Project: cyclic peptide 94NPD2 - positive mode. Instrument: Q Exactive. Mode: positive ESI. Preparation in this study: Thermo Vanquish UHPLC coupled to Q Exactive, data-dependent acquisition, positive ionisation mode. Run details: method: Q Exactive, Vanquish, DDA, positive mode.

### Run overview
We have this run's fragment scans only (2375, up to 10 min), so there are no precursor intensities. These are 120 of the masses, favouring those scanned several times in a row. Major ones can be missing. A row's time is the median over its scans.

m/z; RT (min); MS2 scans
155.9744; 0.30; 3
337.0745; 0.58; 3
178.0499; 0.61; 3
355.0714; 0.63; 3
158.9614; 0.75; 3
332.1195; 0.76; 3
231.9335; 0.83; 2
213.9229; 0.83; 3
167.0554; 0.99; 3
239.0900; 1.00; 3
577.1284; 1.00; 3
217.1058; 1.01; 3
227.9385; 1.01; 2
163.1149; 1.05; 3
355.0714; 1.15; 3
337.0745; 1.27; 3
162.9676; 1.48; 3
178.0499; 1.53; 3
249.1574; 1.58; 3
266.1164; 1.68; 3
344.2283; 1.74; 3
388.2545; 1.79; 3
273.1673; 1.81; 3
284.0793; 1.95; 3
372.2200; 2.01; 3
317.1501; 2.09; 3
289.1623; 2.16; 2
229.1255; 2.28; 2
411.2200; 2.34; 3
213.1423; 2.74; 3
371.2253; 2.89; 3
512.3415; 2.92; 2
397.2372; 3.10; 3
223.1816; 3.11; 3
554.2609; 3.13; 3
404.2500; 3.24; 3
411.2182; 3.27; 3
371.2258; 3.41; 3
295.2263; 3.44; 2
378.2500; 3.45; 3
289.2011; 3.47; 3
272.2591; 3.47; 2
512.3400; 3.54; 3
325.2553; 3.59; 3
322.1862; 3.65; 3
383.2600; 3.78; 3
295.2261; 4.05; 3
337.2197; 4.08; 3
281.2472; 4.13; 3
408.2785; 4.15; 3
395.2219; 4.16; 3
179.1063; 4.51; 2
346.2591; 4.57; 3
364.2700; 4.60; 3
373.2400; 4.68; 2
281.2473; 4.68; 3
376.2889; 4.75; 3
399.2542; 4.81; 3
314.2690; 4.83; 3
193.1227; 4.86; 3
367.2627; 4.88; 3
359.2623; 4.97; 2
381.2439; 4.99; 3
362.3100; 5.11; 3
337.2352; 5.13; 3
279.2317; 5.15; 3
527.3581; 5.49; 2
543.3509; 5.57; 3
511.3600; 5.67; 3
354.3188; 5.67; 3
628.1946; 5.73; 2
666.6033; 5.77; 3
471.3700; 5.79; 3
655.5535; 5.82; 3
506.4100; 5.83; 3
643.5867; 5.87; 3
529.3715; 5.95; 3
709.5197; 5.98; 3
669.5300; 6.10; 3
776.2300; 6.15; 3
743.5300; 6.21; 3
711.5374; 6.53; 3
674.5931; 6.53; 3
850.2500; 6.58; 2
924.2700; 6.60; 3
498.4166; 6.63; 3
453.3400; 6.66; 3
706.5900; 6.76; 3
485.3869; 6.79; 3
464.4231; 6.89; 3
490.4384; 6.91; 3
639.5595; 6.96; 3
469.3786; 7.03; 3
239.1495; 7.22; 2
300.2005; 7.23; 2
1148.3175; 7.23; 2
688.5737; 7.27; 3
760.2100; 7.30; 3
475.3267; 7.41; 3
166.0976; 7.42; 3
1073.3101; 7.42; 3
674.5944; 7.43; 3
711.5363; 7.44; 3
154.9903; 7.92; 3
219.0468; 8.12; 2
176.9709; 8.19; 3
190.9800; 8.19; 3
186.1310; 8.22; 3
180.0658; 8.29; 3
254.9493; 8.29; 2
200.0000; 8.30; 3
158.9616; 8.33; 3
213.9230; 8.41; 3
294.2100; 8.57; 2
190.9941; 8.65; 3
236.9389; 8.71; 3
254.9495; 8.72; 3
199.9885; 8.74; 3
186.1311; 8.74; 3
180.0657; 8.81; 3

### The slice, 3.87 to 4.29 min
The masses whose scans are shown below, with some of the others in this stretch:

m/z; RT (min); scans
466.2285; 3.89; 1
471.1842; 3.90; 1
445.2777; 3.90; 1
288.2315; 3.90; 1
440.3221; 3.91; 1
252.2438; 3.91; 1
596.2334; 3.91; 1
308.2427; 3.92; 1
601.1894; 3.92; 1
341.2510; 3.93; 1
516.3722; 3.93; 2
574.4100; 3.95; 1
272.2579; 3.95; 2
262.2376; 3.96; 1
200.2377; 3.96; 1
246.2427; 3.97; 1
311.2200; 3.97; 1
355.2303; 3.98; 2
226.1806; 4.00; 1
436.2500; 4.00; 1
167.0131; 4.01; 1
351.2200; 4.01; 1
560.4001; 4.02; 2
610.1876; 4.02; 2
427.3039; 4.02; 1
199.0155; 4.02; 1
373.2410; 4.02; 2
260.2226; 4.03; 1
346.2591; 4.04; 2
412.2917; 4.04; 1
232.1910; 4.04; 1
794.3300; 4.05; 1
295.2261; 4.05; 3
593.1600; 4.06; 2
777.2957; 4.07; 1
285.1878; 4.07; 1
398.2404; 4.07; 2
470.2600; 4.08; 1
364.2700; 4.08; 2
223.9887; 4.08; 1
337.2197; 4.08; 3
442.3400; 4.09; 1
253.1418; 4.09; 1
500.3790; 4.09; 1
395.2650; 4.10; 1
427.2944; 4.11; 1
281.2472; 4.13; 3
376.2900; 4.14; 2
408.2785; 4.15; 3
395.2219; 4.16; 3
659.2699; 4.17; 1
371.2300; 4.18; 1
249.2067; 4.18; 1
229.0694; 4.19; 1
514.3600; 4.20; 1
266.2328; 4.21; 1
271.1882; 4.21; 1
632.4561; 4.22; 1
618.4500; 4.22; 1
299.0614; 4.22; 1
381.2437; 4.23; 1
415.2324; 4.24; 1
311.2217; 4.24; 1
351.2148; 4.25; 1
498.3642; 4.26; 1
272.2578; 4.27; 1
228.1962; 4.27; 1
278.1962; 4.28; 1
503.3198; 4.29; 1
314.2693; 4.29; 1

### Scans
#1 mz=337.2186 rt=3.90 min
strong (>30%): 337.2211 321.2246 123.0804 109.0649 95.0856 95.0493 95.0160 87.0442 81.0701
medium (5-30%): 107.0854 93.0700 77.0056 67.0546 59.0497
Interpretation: Candidate ion formulas, none certain: C20H33O2S+ 0.74. If C20H33O2S+: peaks explained: 123.0804 C8H11O+, 109.0649 C7H9O+, 107.0854 C8H11+, 95.0856 C7H11+, 95.0493 C6H7O+, 95.0160 C2H7O2S+, 93.0700 C7H9+, 87.0442 C4H7O2+, 81.0701 C6H9+, 77.0056 C2H5OS+, 67.0546 C5H7+, 59.0497 C3H7O+. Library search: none.

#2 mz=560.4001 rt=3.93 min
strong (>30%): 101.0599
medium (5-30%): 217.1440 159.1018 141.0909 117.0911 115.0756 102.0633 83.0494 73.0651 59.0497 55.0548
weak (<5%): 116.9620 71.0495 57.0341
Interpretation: C26H58NO11+; most likely C26H54O11 as [M+NH4]+. No structure assigned.
Fragment ions: 55.0548 C4H7+; 57.0341 C3H5O+; 59.0497 C3H7O+; 73.0651 C4H9O+; 83.0494 C5H7O+; 101.0599 C5H9O2+; 115.0756 C6H11O2+; 117.0911 C6H13O2+; 141.0909 C8H13O2+; 159.1018 C8H15O3+; 217.1440 C11H21O4+

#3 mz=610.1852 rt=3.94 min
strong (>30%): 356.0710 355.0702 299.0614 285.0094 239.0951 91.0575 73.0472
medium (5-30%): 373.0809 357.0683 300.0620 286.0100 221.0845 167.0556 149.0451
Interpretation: Reads as siloxane background ion.

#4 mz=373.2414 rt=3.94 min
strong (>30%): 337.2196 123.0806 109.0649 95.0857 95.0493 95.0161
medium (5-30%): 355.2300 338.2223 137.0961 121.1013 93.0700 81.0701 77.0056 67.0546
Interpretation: Losses from the precursor: H2O to 355.2300, 2 H2O to 337.2196. Low-mass fragments fit 121.1013 C9H13+, 95.0857 C7H11+, 93.0700 C7H9+, 81.0701 C6H9+, 67.0546 C5H7+. Formula: undetermined. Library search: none.

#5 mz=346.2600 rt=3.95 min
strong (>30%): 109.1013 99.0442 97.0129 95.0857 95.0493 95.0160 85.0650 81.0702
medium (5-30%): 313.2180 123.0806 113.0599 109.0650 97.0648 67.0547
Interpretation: The ion is C18H36NO5+. This ion alone may not settle the call.
Fragment ions: 67.0547 C5H7+; 81.0702 C6H9+; 85.0650 C5H9O+; 95.0493 C6H7O+; 95.0857 C7H11+; 97.0648 C6H9O+; 99.0442 C5H7O2+; 109.0650 C7H9O+; 109.1013 C8H13+; 113.0599 C6H9O2+; 123.0806 C8H11O+

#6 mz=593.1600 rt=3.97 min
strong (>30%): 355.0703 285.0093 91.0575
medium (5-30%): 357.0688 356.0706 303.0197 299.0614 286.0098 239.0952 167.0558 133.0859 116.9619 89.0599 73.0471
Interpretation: Reads as siloxane background ion.

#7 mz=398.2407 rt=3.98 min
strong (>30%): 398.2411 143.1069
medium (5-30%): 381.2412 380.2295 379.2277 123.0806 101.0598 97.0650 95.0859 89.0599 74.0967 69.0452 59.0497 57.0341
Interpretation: Losses from the precursor: H2O to 380.2295. Low-mass fragments fit 95.0859 C7H11+, 89.0599 C4H9O2+, 74.0967 C4H12N+, 69.0452 C3H5N2+, 59.0497 C3H7O+, 57.0341 C3H5O+. Candidate ion formulas, none certain: C18H32N5O5+ 0.23. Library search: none.

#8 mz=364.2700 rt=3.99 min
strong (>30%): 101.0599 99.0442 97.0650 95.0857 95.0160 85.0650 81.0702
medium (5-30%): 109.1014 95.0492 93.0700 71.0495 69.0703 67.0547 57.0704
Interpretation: C18H38NO6+; most likely C18H34O6 as [M+NH4]+. No structure assigned.
Fragment ions: 57.0704 C4H9+; 67.0547 C5H7+; 69.0703 C5H9+; 71.0495 C4H7O+; 81.0702 C6H9+; 85.0650 C5H9O+; 93.0700 C7H9+; 95.0492 C6H7O+; 95.0857 C7H11+; 97.0650 C6H9O+; 99.0442 C5H7O2+; 101.0599 C5H9O2+; 109.1014 C8H13+

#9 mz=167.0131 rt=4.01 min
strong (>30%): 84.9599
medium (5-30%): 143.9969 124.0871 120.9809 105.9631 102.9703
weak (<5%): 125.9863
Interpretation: Reads as inorganic or metal-containing ion.

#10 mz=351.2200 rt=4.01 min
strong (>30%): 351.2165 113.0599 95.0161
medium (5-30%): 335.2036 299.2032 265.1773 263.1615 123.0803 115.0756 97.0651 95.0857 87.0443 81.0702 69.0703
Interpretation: Low-mass fragments fit 97.0651 C6H9O+, 95.0857 C7H11+, 87.0443 C4H7O2+, 81.0702 C6H9+, 69.0703 C5H9+. Candidate ion formulas, none certain: C17H35O5S+ 0.19. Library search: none.

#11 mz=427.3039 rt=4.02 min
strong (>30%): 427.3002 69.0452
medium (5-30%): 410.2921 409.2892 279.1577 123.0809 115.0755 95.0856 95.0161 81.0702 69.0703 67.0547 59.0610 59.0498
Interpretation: Low-mass fragments fit 123.0809 C8H11O+, 95.0856 C7H11+, 81.0702 C6H9+, 69.0703 C5H9+, 69.0452 C3H5N2+, 67.0547 C5H7+, 59.0610 C2H7N2+, 59.0498 C3H7O+. Formula: undetermined. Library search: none.

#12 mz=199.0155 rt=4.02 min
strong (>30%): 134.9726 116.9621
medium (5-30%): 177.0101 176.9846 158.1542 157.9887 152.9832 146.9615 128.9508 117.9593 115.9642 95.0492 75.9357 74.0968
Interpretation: Reads as inorganic or metal-containing ion.

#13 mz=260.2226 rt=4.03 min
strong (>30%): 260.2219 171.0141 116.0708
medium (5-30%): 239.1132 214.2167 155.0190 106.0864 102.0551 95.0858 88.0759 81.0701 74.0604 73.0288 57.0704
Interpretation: The ion is C14H30NO3+.
Fragment ions: 57.0704 C4H9+; 73.0288 C3H5O2+; 74.0604 C3H8NO+; 81.0701 C6H9+; 88.0759 C4H10NO+; 95.0858 C7H11+; 102.0551 C4H8NO2+; 106.0864 C4H12NO2+; 116.0708 C5H10NO2+; 214.2167 C13H28NO+ (loss of CH2O2); 260.2219 C14H30NO3+ precursor

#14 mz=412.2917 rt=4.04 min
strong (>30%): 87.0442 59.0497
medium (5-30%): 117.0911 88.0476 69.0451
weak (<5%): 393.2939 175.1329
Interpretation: C19H42NO8+; most likely C19H38O8 as [M+NH4]+. No structure assigned.
Fragment ions: 59.0497 C3H7O+; 87.0442 C4H7O2+; 117.0911 C6H13O2+

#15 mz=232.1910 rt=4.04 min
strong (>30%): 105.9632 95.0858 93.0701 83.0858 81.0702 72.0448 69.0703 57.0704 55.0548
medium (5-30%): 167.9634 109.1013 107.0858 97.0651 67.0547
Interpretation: C12H26NO3+; most likely C12H25NO3 as [M+H]+. No structure assigned.
Fragment ions: 55.0548 C4H7+; 57.0704 C4H9+; 67.0547 C5H7+; 69.0703 C5H9+; 72.0448 C3H6NO+; 81.0702 C6H9+; 83.0858 C6H11+; 93.0701 C7H9+; 95.0858 C7H11+; 97.0651 C6H9O+; 107.0858 C8H11+; 109.1013 C8H13+

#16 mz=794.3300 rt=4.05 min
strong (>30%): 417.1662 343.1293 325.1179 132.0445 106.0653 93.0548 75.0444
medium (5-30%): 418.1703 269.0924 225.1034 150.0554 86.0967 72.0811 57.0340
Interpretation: Tentative composition C39H48N5O13+.
Fragment ions: 57.0340 C3H5O+; 72.0811 C4H10N+; 75.0444 C3H7O2+; 86.0967 C5H12N+; 93.0548 C3H9O3+; 106.0653 C7H8N+; 132.0445 C8H6NO+; 150.0554 C8H8NO2+; 225.1034 C14H13N2O+; 269.0924 C15H13N2O3+; 325.1179 C18H17N2O4+; 343.1293 C18H19N2O5+

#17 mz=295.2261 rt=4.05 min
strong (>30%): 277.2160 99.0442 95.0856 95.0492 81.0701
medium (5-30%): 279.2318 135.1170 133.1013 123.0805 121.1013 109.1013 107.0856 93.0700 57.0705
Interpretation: The ion is C18H31O3+.
Fragment ions: 57.0705 C4H9+; 81.0701 C6H9+; 93.0700 C7H9+; 95.0492 C6H7O+; 95.0856 C7H11+; 99.0442 C5H7O2+; 107.0856 C8H11+; 109.1013 C8H13+; 121.1013 C9H13+; 123.0805 C8H11O+; 133.1013 C10H13+; 135.1170 C10H15+; 277.2160 C18H29O2+ (loss of H2O)

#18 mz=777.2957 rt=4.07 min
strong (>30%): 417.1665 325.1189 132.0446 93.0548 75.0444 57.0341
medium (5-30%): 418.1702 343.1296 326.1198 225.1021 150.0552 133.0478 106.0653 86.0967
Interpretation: Low-mass fragments fit 106.0653 C7H8N+, 93.0548 C3H9O3+, 86.0967 C5H12N+, 75.0444 C3H7O2+, 57.0341 C3H5O+. Possible markers: 86.0967 (leucine or isoleucine immonium). Formula: undetermined. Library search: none.

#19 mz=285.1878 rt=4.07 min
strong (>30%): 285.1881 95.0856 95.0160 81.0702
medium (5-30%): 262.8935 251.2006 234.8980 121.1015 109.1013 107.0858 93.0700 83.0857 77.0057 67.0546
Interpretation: Losses from the precursor: H2S to 251.2006. Low-mass fragments fit 121.1015 C9H13+, 109.1013 C8H13+, 107.0858 C8H11+, 95.0856 C7H11+, 93.0700 C7H9+, 83.0857 C6H11+, 81.0702 C6H9+, 67.0546 C5H7+. Candidate ion formulas, none certain: C16H29O2S+ 0.30. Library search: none.

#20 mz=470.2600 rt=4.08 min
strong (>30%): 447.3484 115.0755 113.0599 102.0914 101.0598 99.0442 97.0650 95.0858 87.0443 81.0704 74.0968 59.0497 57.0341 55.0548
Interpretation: Tentative composition C20H40NO11+.
Fragment ions: 55.0548 C4H7+; 57.0341 C3H5O+; 59.0497 C3H7O+; 81.0704 C6H9+; 87.0443 C4H7O2+; 95.0858 C7H11+; 97.0650 C6H9O+; 99.0442 C5H7O2+; 101.0598 C5H9O2+; 113.0599 C6H9O2+; 115.0755 C6H11O2+

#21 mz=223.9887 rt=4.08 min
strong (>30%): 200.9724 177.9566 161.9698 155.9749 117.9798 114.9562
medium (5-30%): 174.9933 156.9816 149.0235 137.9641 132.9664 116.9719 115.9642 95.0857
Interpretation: Reads as inorganic or metal-containing ion.

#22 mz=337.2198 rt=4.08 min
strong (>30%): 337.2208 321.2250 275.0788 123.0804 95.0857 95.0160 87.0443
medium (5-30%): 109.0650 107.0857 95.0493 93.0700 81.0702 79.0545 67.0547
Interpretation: Candidate ion formulas, none certain: C20H33O2S+ 0.88. If C20H33O2S+: assigned ions: 123.0804 C8H11O+, 109.0650 C7H9O+, 107.0857 C8H11+, 95.0857 C7H11+, 95.0493 C6H7O+, 95.0160 C2H7O2S+, 93.0700 C7H9+, 87.0443 C4H7O2+, 81.0702 C6H9+, 79.0545 C6H7+, 67.0547 C5H7+. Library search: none.

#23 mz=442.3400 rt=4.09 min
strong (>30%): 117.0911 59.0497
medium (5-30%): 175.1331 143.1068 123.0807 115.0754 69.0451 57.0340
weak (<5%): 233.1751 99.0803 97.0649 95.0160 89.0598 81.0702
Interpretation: [M+NH4]+ of C21H44O8, probably PPG (7), CC(O)COC(C)COC(C)COC(C)COC(C)COC(C)COC(C)CO. Likely class: Organooxygen compounds.
Fragment ions: 57.0340 C3H5O+; 59.0497 C3H7O+; 115.0754 C6H11O2+; 117.0911 C6H13O2+; 123.0807 C8H11O+; 143.1068 C8H15O2+; 175.1331 C9H19O3+; 233.1751 C12H25O4+
Candidates for C21H44O8 [M+NH4]+, with the chance of each: PPG (7), CC(O)COC(C)COC(C)COC(C)COC(C)COC(C)COC(C)CO 82%; CC(O)COCC(C)OCC(C)OCC(C)OCC(C)OCC(C)OCC(C)O 3%; something else 15%

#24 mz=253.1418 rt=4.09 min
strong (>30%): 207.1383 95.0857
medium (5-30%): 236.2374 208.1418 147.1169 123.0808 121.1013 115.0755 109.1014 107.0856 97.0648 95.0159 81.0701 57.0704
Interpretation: Tentative composition C14H21O4+. This spectrum alone may not be enough to confirm it.
Fragment ions: 57.0704 C4H9+; 81.0701 C6H9+; 95.0857 C7H11+; 97.0648 C6H9O+; 107.0856 C8H11+; 109.1014 C8H13+; 115.0755 C6H11O2+; 121.1013 C9H13+; 123.0808 C8H11O+; 147.1169 C11H15+; 207.1383 C13H19O2+ (loss of CH2O2)

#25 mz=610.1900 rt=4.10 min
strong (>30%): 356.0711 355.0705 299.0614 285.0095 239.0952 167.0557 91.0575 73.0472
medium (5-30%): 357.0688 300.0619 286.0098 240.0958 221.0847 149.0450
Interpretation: Reads as siloxane background ion.

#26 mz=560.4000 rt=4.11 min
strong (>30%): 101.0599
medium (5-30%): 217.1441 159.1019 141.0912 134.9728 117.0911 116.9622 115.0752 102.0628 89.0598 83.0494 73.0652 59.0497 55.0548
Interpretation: C26H58NO11+; most likely C26H54O11 as [M+NH4]+. No structure assigned.
Fragment ions: 55.0548 C4H7+; 59.0497 C3H7O+; 73.0652 C4H9O+; 83.0494 C5H7O+; 89.0598 C4H9O2+; 101.0599 C5H9O2+; 115.0752 C6H11O2+; 117.0911 C6H13O2+; 141.0912 C8H13O2+; 159.1019 C8H15O3+; 217.1441 C11H21O4+

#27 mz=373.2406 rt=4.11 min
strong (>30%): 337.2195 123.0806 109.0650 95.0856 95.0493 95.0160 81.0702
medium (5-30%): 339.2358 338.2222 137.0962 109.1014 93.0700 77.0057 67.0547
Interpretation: Losses from the precursor: 2 H2O to 337.2195. Candidate ion formulas, none certain: C20H37O4S+ 0.77. Top candidate: [M+H]+ of C20H36O4S. If C20H37O4S+: fragments: 337.2195 C20H33O2S+, 137.0962 C9H13O+, 123.0806 C8H11O+, 109.1014 C8H13+, 109.0650 C7H9O+, 95.0856 C7H11+, 95.0493 C6H7O+, 95.0160 C2H7O2S+, 93.0700 C7H9+, 81.0702 C6H9+, 77.0057 C2H5OS+, 67.0547 C5H7+. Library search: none.

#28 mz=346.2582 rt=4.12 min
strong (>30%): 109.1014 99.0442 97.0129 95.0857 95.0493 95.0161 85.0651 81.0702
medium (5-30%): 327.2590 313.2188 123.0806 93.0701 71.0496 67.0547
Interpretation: Tentative composition C18H36NO5+. This ion alone may not settle the call.
Fragment ions: 67.0547 C5H7+; 71.0496 C4H7O+; 81.0702 C6H9+; 85.0651 C5H9O+; 93.0701 C7H9+; 95.0493 C6H7O+; 95.0857 C7H11+; 99.0442 C5H7O2+; 109.1014 C8H13+; 123.0806 C8H11O+

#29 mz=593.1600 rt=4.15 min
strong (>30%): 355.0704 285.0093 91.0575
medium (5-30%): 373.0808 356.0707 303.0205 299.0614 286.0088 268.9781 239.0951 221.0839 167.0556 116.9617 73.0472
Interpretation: Reads as siloxane background ion.

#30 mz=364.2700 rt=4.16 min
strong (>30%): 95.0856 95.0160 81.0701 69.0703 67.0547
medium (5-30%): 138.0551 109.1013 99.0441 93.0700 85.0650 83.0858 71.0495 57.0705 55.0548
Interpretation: The ion is C18H38NO6+.
Fragment ions: 55.0548 C4H7+; 57.0705 C4H9+; 67.0547 C5H7+; 69.0703 C5H9+; 71.0495 C4H7O+; 81.0701 C6H9+; 83.0858 C6H11+; 85.0650 C5H9O+; 93.0700 C7H9+; 95.0856 C7H11+; 99.0441 C5H7O2+; 109.1013 C8H13+

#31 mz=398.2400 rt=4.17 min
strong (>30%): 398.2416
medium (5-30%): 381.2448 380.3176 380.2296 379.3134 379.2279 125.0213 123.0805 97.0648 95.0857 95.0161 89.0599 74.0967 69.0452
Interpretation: Low-mass fragments fit 95.0857 C7H11+, 89.0599 C4H9O2+, 74.0967 C4H12N+, 69.0452 C3H5N2+. Possible markers: 89.0599 (polyethylene glycol unit). Formula: undetermined. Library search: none.

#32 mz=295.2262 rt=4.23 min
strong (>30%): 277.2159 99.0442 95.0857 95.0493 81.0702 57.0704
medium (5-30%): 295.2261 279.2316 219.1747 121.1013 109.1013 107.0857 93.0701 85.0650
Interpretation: The ion is C18H31O3+.
Fragment ions: 57.0704 C4H9+; 81.0702 C6H9+; 85.0650 C5H9O+; 93.0701 C7H9+; 95.0493 C6H7O+; 95.0857 C7H11+; 99.0442 C5H7O2+; 107.0857 C8H11+; 109.1013 C8H13+; 121.1013 C9H13+; 219.1747 C15H23O+ (loss of C3H8O2); 277.2159 C18H29O2+ (loss of H2O); 295.2261 C18H31O3+ precursor

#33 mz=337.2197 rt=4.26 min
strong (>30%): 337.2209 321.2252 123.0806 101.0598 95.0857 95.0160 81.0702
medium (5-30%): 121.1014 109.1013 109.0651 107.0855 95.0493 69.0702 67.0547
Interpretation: The ion is best explained as C20H33O2S+.
Fragment ions: 67.0547 C5H7+; 69.0702 C5H9+; 81.0702 C6H9+; 95.0160 C2H7O2S+; 95.0493 C6H7O+; 95.0857 C7H11+; 101.0598 C5H9O2+; 107.0855 C8H11+; 109.0651 C7H9O+; 109.1013 C8H13+; 121.1014 C9H13+; 123.0806 C8H11O+; 337.2209 C20H33O2S+ precursor

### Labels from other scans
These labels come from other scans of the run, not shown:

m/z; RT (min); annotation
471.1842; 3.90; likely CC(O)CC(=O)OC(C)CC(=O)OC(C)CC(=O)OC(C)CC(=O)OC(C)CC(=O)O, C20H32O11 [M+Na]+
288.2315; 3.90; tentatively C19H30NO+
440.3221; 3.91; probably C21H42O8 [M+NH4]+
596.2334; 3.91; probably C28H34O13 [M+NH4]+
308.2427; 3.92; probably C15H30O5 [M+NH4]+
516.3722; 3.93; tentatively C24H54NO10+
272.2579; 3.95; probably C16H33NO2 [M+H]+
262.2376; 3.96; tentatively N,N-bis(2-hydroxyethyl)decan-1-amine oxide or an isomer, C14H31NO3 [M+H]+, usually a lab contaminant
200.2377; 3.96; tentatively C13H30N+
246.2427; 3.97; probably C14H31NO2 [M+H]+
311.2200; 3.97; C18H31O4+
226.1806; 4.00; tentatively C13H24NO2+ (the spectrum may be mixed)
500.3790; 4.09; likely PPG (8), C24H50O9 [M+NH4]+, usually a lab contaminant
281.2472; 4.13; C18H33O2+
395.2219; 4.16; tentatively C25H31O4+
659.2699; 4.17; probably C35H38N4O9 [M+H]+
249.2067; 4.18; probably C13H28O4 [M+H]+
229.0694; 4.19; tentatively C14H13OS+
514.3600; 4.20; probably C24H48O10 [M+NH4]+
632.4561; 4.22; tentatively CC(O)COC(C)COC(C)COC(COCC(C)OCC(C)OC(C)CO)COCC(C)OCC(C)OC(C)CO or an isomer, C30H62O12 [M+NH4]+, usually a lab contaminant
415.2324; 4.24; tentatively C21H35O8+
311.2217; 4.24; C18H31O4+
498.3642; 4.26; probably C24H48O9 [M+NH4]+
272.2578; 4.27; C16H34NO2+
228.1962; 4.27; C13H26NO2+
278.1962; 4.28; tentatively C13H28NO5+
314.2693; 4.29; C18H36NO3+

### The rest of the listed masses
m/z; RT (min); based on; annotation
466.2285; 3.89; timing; probably [M+NH4]+ of the molecule that gives 471.1842 (C20H32O11)
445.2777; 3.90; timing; probably [M+Na]+ of the molecule that gives 440.3221 (C21H42O8)
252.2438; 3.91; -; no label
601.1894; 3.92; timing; probably [M+Na]+ of the molecule that gives 596.2334 (C28H34O13)
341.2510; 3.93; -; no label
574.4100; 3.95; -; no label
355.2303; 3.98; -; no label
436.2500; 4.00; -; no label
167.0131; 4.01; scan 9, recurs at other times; probably an inorganic or metal-containing ion (perhaps background, or a peak's tail)
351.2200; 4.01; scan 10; no label
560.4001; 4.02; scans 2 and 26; probably C26H54O11 [M+NH4]+
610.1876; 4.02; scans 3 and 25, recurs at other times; probably a siloxane background ion (perhaps background, or a peak's tail)
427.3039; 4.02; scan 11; no label
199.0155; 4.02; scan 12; probably an inorganic or metal-containing ion
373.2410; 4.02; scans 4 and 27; no label
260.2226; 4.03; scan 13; C14H30NO3+
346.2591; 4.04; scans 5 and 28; probably C18H36NO5+
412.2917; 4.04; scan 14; probably C19H38O8 [M+NH4]+
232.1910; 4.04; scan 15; probably C12H25NO3 [M+H]+
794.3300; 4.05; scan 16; tentatively C39H48N5O13+
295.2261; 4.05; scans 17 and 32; C18H31O3+
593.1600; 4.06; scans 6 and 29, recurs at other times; probably a siloxane background ion (perhaps background, or a peak's tail)
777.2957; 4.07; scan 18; no label
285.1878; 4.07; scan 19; no label
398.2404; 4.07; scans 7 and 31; no label
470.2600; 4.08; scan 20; tentatively C20H40NO11+
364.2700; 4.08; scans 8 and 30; probably C18H34O6 [M+NH4]+
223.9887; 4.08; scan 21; probably an inorganic or metal-containing ion
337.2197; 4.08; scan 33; C20H33O2S+
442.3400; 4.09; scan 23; likely PPG (7), C21H44O8 [M+NH4]+, usually a lab contaminant
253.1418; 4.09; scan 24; tentatively C14H21O4+
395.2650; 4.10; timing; probably [M+H]+ of the molecule that gives 412.2917 (C19H38O8)
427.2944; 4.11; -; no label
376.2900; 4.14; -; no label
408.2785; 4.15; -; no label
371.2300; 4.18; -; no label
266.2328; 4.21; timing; probably [M+NH4]+ of the molecule that gives 249.2067 (C13H28O4)
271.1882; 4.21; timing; probably [M+Na]+ of the molecule that gives 249.2067 (C13H28O4)
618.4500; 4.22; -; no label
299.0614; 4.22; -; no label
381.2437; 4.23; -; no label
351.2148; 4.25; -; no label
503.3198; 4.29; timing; probably [M+Na]+ of the molecule that gives 498.3642 (C24H48O9)

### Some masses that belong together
- At 3.90 min, 2 masses probably come from one molecule, likely CC(O)CC(=O)OC(C)CC(=O)OC(C)CC(=O)OC(C)CC(=O)OC(C)CC(=O)O (C20H32O11): 471.1842 [M+Na]+ and 466.2285 [M+NH4]+.
- At 3.91 min, 2 masses probably come from one molecule, C21H42O8: 440.3221 [M+NH4]+ and 445.2777 [M+Na]+.
- At 3.91 min, 2 masses probably come from one molecule, C28H34O13: 596.2334 [M+NH4]+ and 601.1894 [M+Na]+.
- At 4.04 min, 2 masses probably come from one molecule, C19H38O8: 412.2917 [M+NH4]+ and 395.2650 [M+H]+.
- At 4.18 min, 3 masses probably come from one molecule, C13H28O4: 249.2067 [M+H]+, 271.1882 [M+Na]+ and 266.2328 [M+NH4]+.
- At 4.26 min, 2 masses probably come from one molecule, C24H48O9: 498.3642 [M+NH4]+ and 503.3198 [M+Na]+.